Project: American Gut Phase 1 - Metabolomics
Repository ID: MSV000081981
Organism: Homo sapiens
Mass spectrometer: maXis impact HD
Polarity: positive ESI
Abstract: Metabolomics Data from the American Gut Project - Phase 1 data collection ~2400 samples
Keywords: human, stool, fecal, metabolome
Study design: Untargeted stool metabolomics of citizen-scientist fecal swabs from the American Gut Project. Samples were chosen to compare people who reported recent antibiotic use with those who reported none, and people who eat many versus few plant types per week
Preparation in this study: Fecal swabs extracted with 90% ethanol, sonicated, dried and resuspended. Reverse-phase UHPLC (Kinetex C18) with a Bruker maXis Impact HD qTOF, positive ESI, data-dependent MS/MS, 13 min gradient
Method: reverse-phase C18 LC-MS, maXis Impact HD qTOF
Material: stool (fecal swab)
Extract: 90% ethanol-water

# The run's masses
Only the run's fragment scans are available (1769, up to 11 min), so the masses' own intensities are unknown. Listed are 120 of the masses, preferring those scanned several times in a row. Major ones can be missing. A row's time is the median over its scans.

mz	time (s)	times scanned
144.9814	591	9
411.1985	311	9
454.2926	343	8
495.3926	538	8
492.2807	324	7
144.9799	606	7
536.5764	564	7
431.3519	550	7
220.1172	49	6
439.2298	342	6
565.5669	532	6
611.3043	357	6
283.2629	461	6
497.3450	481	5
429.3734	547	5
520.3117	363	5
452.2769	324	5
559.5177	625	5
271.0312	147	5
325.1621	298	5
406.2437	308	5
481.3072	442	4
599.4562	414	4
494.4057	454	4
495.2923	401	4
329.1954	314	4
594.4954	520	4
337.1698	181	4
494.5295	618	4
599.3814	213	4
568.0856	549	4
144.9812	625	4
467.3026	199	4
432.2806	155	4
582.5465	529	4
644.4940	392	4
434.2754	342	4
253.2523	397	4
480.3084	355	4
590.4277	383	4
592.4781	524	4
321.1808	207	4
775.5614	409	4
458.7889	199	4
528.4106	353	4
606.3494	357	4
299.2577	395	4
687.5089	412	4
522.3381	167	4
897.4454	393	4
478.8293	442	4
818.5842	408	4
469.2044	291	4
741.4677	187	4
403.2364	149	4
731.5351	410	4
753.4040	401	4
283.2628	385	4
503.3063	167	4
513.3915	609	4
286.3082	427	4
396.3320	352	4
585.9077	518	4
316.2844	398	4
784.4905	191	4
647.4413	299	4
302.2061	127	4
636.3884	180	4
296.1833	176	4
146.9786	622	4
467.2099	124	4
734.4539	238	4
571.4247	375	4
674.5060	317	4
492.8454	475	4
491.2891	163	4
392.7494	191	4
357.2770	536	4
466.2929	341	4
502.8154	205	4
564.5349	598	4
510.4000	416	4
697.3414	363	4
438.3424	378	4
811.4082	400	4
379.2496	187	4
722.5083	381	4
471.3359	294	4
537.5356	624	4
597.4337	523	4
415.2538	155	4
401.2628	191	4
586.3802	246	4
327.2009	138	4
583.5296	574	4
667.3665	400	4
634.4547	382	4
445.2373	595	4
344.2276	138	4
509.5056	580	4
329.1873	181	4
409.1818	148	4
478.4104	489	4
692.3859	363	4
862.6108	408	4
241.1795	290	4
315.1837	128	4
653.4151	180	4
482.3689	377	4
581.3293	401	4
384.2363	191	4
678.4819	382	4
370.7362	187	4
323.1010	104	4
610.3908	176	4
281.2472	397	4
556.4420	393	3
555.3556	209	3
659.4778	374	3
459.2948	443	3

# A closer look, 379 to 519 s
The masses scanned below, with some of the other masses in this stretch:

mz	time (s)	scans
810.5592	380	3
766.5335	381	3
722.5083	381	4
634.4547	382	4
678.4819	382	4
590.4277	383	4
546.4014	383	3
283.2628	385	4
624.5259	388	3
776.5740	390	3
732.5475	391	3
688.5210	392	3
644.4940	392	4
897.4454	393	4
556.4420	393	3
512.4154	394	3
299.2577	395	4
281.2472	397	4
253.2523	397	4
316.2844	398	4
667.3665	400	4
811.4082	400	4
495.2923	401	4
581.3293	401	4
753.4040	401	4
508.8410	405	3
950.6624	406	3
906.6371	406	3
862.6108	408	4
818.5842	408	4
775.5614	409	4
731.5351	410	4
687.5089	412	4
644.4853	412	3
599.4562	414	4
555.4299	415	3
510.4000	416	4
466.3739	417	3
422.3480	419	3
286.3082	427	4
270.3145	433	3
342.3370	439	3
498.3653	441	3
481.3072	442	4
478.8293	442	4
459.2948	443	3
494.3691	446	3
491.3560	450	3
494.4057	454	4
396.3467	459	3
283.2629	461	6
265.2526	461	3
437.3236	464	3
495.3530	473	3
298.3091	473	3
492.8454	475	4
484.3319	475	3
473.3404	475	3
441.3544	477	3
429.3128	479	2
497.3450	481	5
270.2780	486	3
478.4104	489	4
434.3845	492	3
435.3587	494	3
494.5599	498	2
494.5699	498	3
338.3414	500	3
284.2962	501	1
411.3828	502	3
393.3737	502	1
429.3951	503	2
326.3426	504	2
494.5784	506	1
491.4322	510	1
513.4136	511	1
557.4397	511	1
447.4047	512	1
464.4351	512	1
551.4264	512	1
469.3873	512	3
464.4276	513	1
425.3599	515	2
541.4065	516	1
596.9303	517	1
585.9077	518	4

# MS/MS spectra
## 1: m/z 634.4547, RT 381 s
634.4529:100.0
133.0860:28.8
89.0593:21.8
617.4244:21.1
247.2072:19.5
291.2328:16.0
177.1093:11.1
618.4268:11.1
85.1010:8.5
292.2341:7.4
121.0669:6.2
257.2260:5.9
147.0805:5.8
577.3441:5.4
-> Tentatively Nonoxynol-9, CCCCCCCCCc1ccc(OCCOCCOCCOCCOCCOCCOCCOCCOCCO)cc1 (C33H60O10, [M+NH4]+).
Chance of each structure for C33H60O10 [M+NH4]+: 0.67 Nonoxynol-9, CCCCCCCCCc1ccc(OCCOCCOCCOCCOCCOCCOCCOCCOCCO)cc1; 0.05 CCC(C)CC(C)(CC)c1ccc(OCCOCCOCCOCCOCCOCCOCCOCCOCCO)cc1; 0.05 CCC(C)CCC(CC)c1ccc(OCCOCCOCCOCCOCCOCCOCCOCCOCCO)cc1; 0.03 CCCCCCC(C)(C)c1ccc(OCCOCCOCCOCCOCCOCCOCCOCCOCCO)cc1; 0.20 none of these
Peak assignments: 634.4529: precursor; 617.4244: C33H61O10+; 291.2328: C19H31O2+; 257.2260: C19H29+; 147.0805: C10H11O+; 89.0593: C4H9O2+; 85.1010: C6H13+

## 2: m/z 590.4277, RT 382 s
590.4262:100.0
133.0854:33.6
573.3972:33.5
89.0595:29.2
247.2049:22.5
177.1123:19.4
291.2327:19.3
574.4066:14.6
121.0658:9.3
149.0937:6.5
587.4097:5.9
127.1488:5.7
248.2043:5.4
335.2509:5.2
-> Ion C31H60NO9+, likely [M+NH4]+ of C31H56O9; structure open.
Chance of each structure for C31H56O9 [M+NH4]+: 0.19 CCCCCCC(C)(C)c1ccc(OCCOCCOCCOCCOCCOCCOCCOCCO)cc1; 0.18 CCCCCCCCCc1ccc(OCCOCCOCCOCCOCCOCCOCCOCCO)cc1; 0.63 none of these
Peak assignments: 590.4262: precursor; 573.3972: C31H57O9+; 291.2327: C19H31O2+; 247.2049: C17H27O+; 127.1488: C9H19+

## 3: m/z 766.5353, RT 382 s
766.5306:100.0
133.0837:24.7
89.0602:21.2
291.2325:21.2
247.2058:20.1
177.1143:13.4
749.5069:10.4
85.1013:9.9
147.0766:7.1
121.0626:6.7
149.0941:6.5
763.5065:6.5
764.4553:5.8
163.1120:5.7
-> Tentative composition C39H76NO13+.
Peak assignments: 766.5306: precursor; 749.5069: C39H73O13+; 291.2325: C19H31O2+; 247.2058: C17H27O+; 163.1120: C11H15O+; 89.0602: C4H9O2+; 85.1013: C6H13+

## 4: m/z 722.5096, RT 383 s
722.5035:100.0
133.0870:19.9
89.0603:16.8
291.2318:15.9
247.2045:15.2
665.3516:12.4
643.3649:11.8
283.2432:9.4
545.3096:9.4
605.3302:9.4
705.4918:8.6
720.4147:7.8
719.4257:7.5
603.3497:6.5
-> The ion is C37H72NO12+. This scan alone may not settle the call.

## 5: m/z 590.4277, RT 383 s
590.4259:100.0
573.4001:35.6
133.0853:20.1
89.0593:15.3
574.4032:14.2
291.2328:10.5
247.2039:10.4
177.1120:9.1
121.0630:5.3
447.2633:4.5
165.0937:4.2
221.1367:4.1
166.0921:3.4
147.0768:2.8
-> Ion C31H60NO9+, likely [M+NH4]+ of C31H56O9; structure open.
Chance of each structure for C31H56O9 [M+NH4]+: 0.19 CCCCCCC(C)(C)c1ccc(OCCOCCOCCOCCOCCOCCOCCOCCO)cc1; 0.18 CCCCCCCCCc1ccc(OCCOCCOCCOCCOCCOCCOCCOCCO)cc1; 0.63 none of these
Peak assignments: 590.4259: precursor; 573.4001: C31H57O9+; 291.2328: C19H31O2+; 247.2039: C17H27O+

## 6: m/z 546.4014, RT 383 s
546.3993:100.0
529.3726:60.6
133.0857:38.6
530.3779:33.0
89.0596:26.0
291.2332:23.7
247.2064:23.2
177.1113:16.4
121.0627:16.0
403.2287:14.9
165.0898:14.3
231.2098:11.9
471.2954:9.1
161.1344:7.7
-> Ion C29H56NO8+, likely [M+NH4]+ of C29H52O8; structure open.
Chance of each structure for C29H52O8 [M+NH4]+: 0.21 CCCCCCC(C)(C)c1ccc(OCCOCCOCCOCCOCCOCCOCCO)cc1; 0.12 CCCCCCCCCc1ccc(OCCOCCOCCOCCOCCOCCOCCO)cc1; 0.67 none of these
Peak assignments: 546.3993: precursor; 529.3726: C29H53O8+; 247.2064: C17H27O+; 231.2098: C17H27+; 165.0898: C10H13O2+

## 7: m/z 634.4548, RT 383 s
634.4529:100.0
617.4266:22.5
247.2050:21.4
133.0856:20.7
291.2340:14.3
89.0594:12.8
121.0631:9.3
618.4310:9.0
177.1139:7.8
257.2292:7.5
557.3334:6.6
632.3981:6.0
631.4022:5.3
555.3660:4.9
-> The ion is C33H64NO10+.

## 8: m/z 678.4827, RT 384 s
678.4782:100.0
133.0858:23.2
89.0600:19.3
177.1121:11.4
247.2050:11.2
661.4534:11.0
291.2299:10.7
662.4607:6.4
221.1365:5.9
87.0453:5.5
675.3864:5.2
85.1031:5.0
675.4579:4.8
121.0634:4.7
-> Ion C35H68NO11+, likely [M+NH4]+ of C35H64O11; structure open.
Chance of each structure for C35H64O11 [M+NH4]+: 0.26 CCCCCCCCCc1ccc(OCCOCCOCCOCCOCCOCCOCCOCCOCCOCCO)cc1; 0.16 CCCCCCC(C)(C)c1ccc(OCCOCCOCCOCCOCCOCCOCCOCCOCCOCCO)cc1; 0.04 CC(C)CC(C)CC(C)c1ccc(OCCOCCOCCOCCOCCOCCOCCOCCOCCOCCO)cc1; 0.54 none of these
Peak assignments: 678.4782: precursor; 661.4534: C35H65O11+; 291.2299: C19H31O2+; 247.2050: C17H27O+; 89.0600: C4H9O2+

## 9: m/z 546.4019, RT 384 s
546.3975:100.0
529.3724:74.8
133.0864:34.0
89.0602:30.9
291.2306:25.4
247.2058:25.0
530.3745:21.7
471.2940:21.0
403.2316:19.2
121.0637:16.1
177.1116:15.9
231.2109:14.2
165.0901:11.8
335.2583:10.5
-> Ion C29H56NO8+, likely [M+NH4]+ of C29H52O8; structure open.
Chance of each structure for C29H52O8 [M+NH4]+: 0.21 CCCCCCC(C)(C)c1ccc(OCCOCCOCCOCCOCCOCCOCCO)cc1; 0.12 CCCCCCCCCc1ccc(OCCOCCOCCOCCOCCOCCOCCO)cc1; 0.67 none of these
Peak assignments: 546.3975: precursor; 529.3724: C29H53O8+; 403.2316: C20H35O8+; 291.2306: C19H31O2+; 247.2058: C17H27O+; 231.2109: C17H27+; 165.0901: C10H13O2+; 121.0637: C8H9O+

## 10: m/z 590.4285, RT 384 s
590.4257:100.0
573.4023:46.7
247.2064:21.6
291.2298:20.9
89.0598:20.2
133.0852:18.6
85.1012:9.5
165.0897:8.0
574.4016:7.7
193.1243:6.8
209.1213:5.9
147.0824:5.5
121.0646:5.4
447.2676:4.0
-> Tentative composition C31H60NO9+.
Peak assignments: 590.4257: precursor; 291.2298: C19H31O2+; 247.2064: C17H27O+; 165.0897: C10H13O2+; 121.0646: C8H9O+; 85.1012: C6H13+

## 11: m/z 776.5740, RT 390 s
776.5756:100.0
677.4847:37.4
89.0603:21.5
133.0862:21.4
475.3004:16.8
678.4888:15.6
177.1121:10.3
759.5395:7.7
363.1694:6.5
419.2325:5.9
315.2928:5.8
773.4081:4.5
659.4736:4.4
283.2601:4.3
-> Tentative composition C38H82NO14+.
Chance of each structure for C38H78O14 [M+NH4]+: 0.49 CCCCCCCCCCCCOCCOCCOCCOCCOCCOCCOCCOCCOCCOCCOCCOCCOCCO; 0.51 none of these
Peak assignments: 776.5756: precursor; 677.4847: C36H69O11+; 659.4736: C36H67O10+; 315.2928: C22H37N+•; 89.0603: C4H9O2+

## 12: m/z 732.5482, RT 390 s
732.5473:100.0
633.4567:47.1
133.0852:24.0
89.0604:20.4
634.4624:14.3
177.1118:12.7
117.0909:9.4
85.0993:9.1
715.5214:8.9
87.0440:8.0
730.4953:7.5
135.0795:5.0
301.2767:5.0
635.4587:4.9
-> Tentative composition C36H78NO13+.
Chance of each structure for C36H74O13 [M+NH4]+: 0.39 CCCCCCCCCCCCOCCOCCOCCOCCOCCOCCOCCOCCOCCOCCOCCOCCO; 0.61 none of these
Peak assignments: 732.5473: precursor; 715.5214: C36H75O13+; 633.4567: C34H65O10+; 301.2767: C21H35N+•; 135.0795: C9H11O+; 117.0909: C6H13O2+; 89.0604: C4H9O2+; 87.0440: C4H7O2+

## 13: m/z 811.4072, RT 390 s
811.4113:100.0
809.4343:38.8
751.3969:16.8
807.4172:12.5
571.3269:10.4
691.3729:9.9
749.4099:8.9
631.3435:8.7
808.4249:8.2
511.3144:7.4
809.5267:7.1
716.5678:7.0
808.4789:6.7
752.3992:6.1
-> Tentative composition C39H64NaO16+. This scan alone may not settle the call.

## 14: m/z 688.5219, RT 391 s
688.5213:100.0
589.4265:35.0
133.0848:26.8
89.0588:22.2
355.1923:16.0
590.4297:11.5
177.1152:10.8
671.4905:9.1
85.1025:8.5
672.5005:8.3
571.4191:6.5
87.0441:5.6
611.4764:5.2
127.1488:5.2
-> Tentative composition C34H74NO12+. Class: Organooxygen compounds.
Peak assignments: 688.5213: precursor; 671.4905: C34H71O12+; 589.4265: C32H61O9+; 571.4191: C32H59O8+; 127.1488: C9H19+; 89.0588: C4H9O2+; 87.0441: C4H7O2+

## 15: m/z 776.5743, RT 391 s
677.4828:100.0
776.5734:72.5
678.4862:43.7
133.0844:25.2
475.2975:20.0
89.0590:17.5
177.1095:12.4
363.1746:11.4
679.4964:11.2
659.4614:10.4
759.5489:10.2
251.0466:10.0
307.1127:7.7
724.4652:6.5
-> [M+NH4]+ of C38H78O14; a weak lead is CCCCCCCCCCCCOCCOCCOCCOCCOCCOCCOCCOCCOCCOCCOCCOCCOCCO or something close to it. This scan alone may not settle the call.
Peak assignments: 776.5734: precursor; 759.5489: C38H79O14+; 679.4964: C36H71O11+; 677.4828: C36H69O11+; 89.0590: C4H9O2+

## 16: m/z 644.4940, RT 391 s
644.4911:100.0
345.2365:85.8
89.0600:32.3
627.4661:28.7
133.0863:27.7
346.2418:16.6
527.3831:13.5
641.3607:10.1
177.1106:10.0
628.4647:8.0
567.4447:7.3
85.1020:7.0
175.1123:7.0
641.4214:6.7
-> Tentative composition C32H70NO11+.

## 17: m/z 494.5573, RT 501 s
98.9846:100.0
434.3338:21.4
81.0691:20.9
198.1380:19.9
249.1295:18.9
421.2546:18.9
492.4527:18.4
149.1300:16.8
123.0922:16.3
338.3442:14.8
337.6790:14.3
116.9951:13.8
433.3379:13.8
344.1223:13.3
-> Small ions: 123.0922 C7H11N2+, 81.0691 C6H9+. No formula scored well. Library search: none.

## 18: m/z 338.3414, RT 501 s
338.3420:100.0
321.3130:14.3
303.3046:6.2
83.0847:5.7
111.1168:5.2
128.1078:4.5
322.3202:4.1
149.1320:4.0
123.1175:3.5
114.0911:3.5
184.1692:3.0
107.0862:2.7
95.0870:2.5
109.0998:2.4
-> Tentatively the lipid FA 22:1 amide (C22H43NO, [M+H]+).
Peak assignments: 338.3420: precursor; 321.3130: C22H41O+; 303.3046: C22H39+; 184.1692: C11H22NO+; 149.1320: C11H17+; 123.1175: C9H15+; 114.0911: C6H12NO+; 111.1168: C8H15+; 107.0862: C8H11+; 83.0847: C6H11+

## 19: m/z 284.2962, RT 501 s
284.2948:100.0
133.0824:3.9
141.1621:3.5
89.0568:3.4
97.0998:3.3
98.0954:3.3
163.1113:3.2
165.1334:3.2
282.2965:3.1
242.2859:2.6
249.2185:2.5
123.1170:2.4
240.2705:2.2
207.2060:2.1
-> Tentative composition C18H38NO+. This scan alone may not settle the call.

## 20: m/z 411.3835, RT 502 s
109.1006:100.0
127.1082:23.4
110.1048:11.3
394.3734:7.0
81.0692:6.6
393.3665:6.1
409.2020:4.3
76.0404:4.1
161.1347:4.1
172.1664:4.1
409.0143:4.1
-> Ion C26H51O3+, likely [M+H]+ of C26H50O3; structure open. This scan alone may not settle the call.
Peak assignments: 109.1006: C8H13+; 81.0692: C6H9+

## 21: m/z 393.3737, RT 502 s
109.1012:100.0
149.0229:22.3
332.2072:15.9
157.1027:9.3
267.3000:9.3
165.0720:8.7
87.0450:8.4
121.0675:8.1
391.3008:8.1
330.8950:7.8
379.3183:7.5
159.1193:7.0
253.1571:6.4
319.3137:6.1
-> Tentative composition C26H49O2+. This scan alone may not settle the call.
Peak assignments: 109.1012: C8H13+

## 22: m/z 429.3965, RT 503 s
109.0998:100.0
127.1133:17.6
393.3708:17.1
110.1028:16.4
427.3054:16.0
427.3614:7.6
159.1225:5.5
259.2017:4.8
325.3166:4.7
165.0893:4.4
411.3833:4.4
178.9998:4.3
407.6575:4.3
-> The ion is C26H53O4+. This scan alone may not settle the call.

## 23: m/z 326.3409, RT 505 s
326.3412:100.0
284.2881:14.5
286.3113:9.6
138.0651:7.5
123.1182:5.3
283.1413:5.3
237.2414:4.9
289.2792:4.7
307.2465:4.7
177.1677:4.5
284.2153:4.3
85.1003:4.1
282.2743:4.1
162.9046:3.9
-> Tentative composition C21H44NO+. This scan alone may not settle the call.

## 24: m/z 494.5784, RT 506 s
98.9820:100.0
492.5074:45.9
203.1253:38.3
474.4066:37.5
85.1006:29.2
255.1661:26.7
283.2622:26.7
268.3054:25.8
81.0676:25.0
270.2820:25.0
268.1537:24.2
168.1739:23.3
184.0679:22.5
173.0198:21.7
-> Small ions: 168.1739 C11H22N+, 85.1006 C6H13+. No formula scored well. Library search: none.

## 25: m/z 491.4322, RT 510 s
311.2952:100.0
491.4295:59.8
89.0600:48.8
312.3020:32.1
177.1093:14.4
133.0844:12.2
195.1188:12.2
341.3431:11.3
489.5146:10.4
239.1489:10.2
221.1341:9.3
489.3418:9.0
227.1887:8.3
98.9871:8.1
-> The ion is C28H59O6+. This scan alone may not settle the call.

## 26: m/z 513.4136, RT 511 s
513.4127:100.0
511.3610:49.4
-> Tentative composition C28H58NaO6+. Another ion of the same compound would help confirm this.

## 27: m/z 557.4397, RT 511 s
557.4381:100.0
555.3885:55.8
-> Tentative composition C30H62NaO7+. Another ion of the same compound would help confirm this.

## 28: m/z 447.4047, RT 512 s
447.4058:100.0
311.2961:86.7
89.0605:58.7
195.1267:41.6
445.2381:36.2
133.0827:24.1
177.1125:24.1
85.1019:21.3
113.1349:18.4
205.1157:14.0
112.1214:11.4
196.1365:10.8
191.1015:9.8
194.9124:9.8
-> The ion is C26H55O5+. This scan alone may not settle the call. Some main peaks are unassigned, so the spectrum may be mixed.

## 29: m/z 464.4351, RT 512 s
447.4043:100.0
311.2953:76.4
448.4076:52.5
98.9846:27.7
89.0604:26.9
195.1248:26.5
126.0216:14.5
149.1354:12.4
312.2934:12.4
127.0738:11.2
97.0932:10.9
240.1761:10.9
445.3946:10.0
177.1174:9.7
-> Small ions: 89.0604 C4H9O2+. No formula scored well. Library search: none.

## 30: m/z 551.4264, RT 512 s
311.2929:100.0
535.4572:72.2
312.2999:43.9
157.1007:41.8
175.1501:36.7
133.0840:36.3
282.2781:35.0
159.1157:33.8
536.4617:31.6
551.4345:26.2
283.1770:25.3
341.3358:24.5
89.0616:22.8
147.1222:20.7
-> The ion is C40H55O+. This scan alone may not settle the call. Some main peaks are unassigned, so the spectrum may be mixed.

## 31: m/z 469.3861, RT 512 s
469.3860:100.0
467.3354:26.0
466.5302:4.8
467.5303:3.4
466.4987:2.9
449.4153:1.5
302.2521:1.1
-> Tentative composition C26H54NaO5+. Another ion of the same compound would help confirm this.

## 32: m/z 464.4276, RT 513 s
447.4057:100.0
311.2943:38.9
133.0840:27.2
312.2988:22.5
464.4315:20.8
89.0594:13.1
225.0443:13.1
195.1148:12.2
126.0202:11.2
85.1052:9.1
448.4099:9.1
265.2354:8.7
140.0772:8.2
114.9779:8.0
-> Tentative composition C26H58NO5+. This scan alone may not settle the call.

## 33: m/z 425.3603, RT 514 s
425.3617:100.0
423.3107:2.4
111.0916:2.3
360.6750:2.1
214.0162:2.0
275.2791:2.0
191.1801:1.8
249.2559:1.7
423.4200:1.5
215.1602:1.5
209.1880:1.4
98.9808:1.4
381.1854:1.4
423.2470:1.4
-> Tentative composition C26H49O4+. This scan alone may not settle the call.

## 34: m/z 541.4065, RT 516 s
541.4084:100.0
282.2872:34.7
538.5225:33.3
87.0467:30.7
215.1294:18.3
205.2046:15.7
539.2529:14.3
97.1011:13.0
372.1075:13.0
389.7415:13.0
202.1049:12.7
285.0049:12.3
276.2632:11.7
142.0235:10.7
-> Tentative composition C29H58NaO7+. Another ion of the same compound would help confirm this. Some main peaks are unassigned, so the spectrum may be mixed.

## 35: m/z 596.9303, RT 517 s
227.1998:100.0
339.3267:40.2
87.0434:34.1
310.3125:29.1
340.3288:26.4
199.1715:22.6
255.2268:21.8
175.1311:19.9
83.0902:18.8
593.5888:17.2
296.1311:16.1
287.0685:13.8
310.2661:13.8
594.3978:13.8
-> Small ions: 87.0434 C4H7O2+. No formula scored well. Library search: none.

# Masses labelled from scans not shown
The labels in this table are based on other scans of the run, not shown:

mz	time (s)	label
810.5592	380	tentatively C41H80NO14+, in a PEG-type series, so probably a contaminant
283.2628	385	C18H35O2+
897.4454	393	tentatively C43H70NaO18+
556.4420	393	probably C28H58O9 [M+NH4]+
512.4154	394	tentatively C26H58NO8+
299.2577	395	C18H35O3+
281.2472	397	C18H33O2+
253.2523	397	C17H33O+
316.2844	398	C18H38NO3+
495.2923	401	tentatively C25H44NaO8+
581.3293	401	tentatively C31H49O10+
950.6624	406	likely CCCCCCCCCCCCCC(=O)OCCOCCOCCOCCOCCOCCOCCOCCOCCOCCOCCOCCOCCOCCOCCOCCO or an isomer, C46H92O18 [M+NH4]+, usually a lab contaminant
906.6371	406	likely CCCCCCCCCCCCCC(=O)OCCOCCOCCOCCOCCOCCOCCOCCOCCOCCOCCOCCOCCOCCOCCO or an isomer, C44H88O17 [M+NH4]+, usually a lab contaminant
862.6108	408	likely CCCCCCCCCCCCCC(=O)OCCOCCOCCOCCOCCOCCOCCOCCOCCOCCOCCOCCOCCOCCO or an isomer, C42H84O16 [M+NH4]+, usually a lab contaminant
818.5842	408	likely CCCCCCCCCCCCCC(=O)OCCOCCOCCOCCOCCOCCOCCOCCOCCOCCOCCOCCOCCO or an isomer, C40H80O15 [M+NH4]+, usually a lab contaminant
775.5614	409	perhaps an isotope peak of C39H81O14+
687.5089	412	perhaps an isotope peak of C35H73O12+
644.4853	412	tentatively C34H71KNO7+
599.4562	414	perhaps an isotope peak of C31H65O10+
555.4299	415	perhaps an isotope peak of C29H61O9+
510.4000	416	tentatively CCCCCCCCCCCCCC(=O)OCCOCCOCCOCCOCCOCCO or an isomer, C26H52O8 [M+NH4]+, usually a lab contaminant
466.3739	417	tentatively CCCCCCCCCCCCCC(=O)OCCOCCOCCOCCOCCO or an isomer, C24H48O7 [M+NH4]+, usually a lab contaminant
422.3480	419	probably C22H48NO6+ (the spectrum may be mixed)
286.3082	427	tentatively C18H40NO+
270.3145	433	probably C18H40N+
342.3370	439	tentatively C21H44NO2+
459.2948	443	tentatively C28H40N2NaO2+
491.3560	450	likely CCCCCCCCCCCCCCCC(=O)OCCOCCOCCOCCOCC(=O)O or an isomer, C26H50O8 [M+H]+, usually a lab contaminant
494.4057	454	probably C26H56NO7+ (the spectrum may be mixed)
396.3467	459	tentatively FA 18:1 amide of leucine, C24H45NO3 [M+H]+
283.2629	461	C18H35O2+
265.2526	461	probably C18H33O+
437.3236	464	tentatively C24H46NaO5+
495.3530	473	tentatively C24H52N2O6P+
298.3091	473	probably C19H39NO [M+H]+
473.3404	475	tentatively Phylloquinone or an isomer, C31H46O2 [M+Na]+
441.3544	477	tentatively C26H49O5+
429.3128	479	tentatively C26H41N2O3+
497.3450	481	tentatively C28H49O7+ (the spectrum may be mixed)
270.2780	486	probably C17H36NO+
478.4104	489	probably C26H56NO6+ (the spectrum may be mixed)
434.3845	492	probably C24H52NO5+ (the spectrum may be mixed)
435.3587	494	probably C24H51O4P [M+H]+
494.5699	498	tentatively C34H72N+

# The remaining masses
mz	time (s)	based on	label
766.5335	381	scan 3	tentatively C39H76NO13+, in a PEG-type series, so probably a contaminant
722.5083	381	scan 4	probably C37H72NO12+, in a PEG-type series, so probably a contaminant
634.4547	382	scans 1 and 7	tentatively Nonoxynol-9, C33H60O10 [M+NH4]+, usually a lab contaminant
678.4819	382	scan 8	probably C35H64O11 [M+NH4]+, in a PEG-type series, so probably a contaminant
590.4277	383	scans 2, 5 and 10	probably C31H56O9 [M+NH4]+, in a PEG-type series, so probably a contaminant
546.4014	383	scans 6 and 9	probably C29H52O8 [M+NH4]+, in a PEG-type series, so probably a contaminant
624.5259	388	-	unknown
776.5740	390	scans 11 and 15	tentatively CCCCCCCCCCCCOCCOCCOCCOCCOCCOCCOCCOCCOCCOCCOCCOCCOCCO or an isomer, C38H78O14 [M+NH4]+, usually a lab contaminant
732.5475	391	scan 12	tentatively C36H78NO13+
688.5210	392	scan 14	tentatively C34H74NO12+
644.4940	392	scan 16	tentatively C32H70NO11+
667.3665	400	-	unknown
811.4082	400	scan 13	tentatively C39H64NaO16+
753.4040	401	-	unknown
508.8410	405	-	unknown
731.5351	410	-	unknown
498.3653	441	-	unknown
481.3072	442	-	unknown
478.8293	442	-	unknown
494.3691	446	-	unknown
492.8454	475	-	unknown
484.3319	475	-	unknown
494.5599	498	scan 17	unknown
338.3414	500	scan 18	tentatively FA 22:1 amide, C22H43NO [M+H]+, usually a lab contaminant
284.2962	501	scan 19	tentatively C18H38NO+
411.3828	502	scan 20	probably C26H50O3 [M+H]+
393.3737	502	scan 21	tentatively C26H49O2+
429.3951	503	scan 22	probably C26H53O4+
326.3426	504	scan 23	tentatively C21H44NO+
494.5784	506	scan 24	unknown
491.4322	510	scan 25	probably C28H59O6+
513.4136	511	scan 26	tentatively C28H58NaO6+
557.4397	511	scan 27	tentatively C30H62NaO7+
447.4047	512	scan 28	probably C26H55O5+ (the spectrum may be mixed)
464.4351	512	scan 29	unknown
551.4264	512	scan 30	probably C40H55O+ (the spectrum may be mixed)
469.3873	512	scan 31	tentatively C26H54NaO5+
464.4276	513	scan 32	tentatively C26H58NO5+
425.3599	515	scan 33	tentatively C26H49O4+
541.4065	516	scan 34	tentatively C29H58NaO7+ (the spectrum may be mixed)
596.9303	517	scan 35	unknown
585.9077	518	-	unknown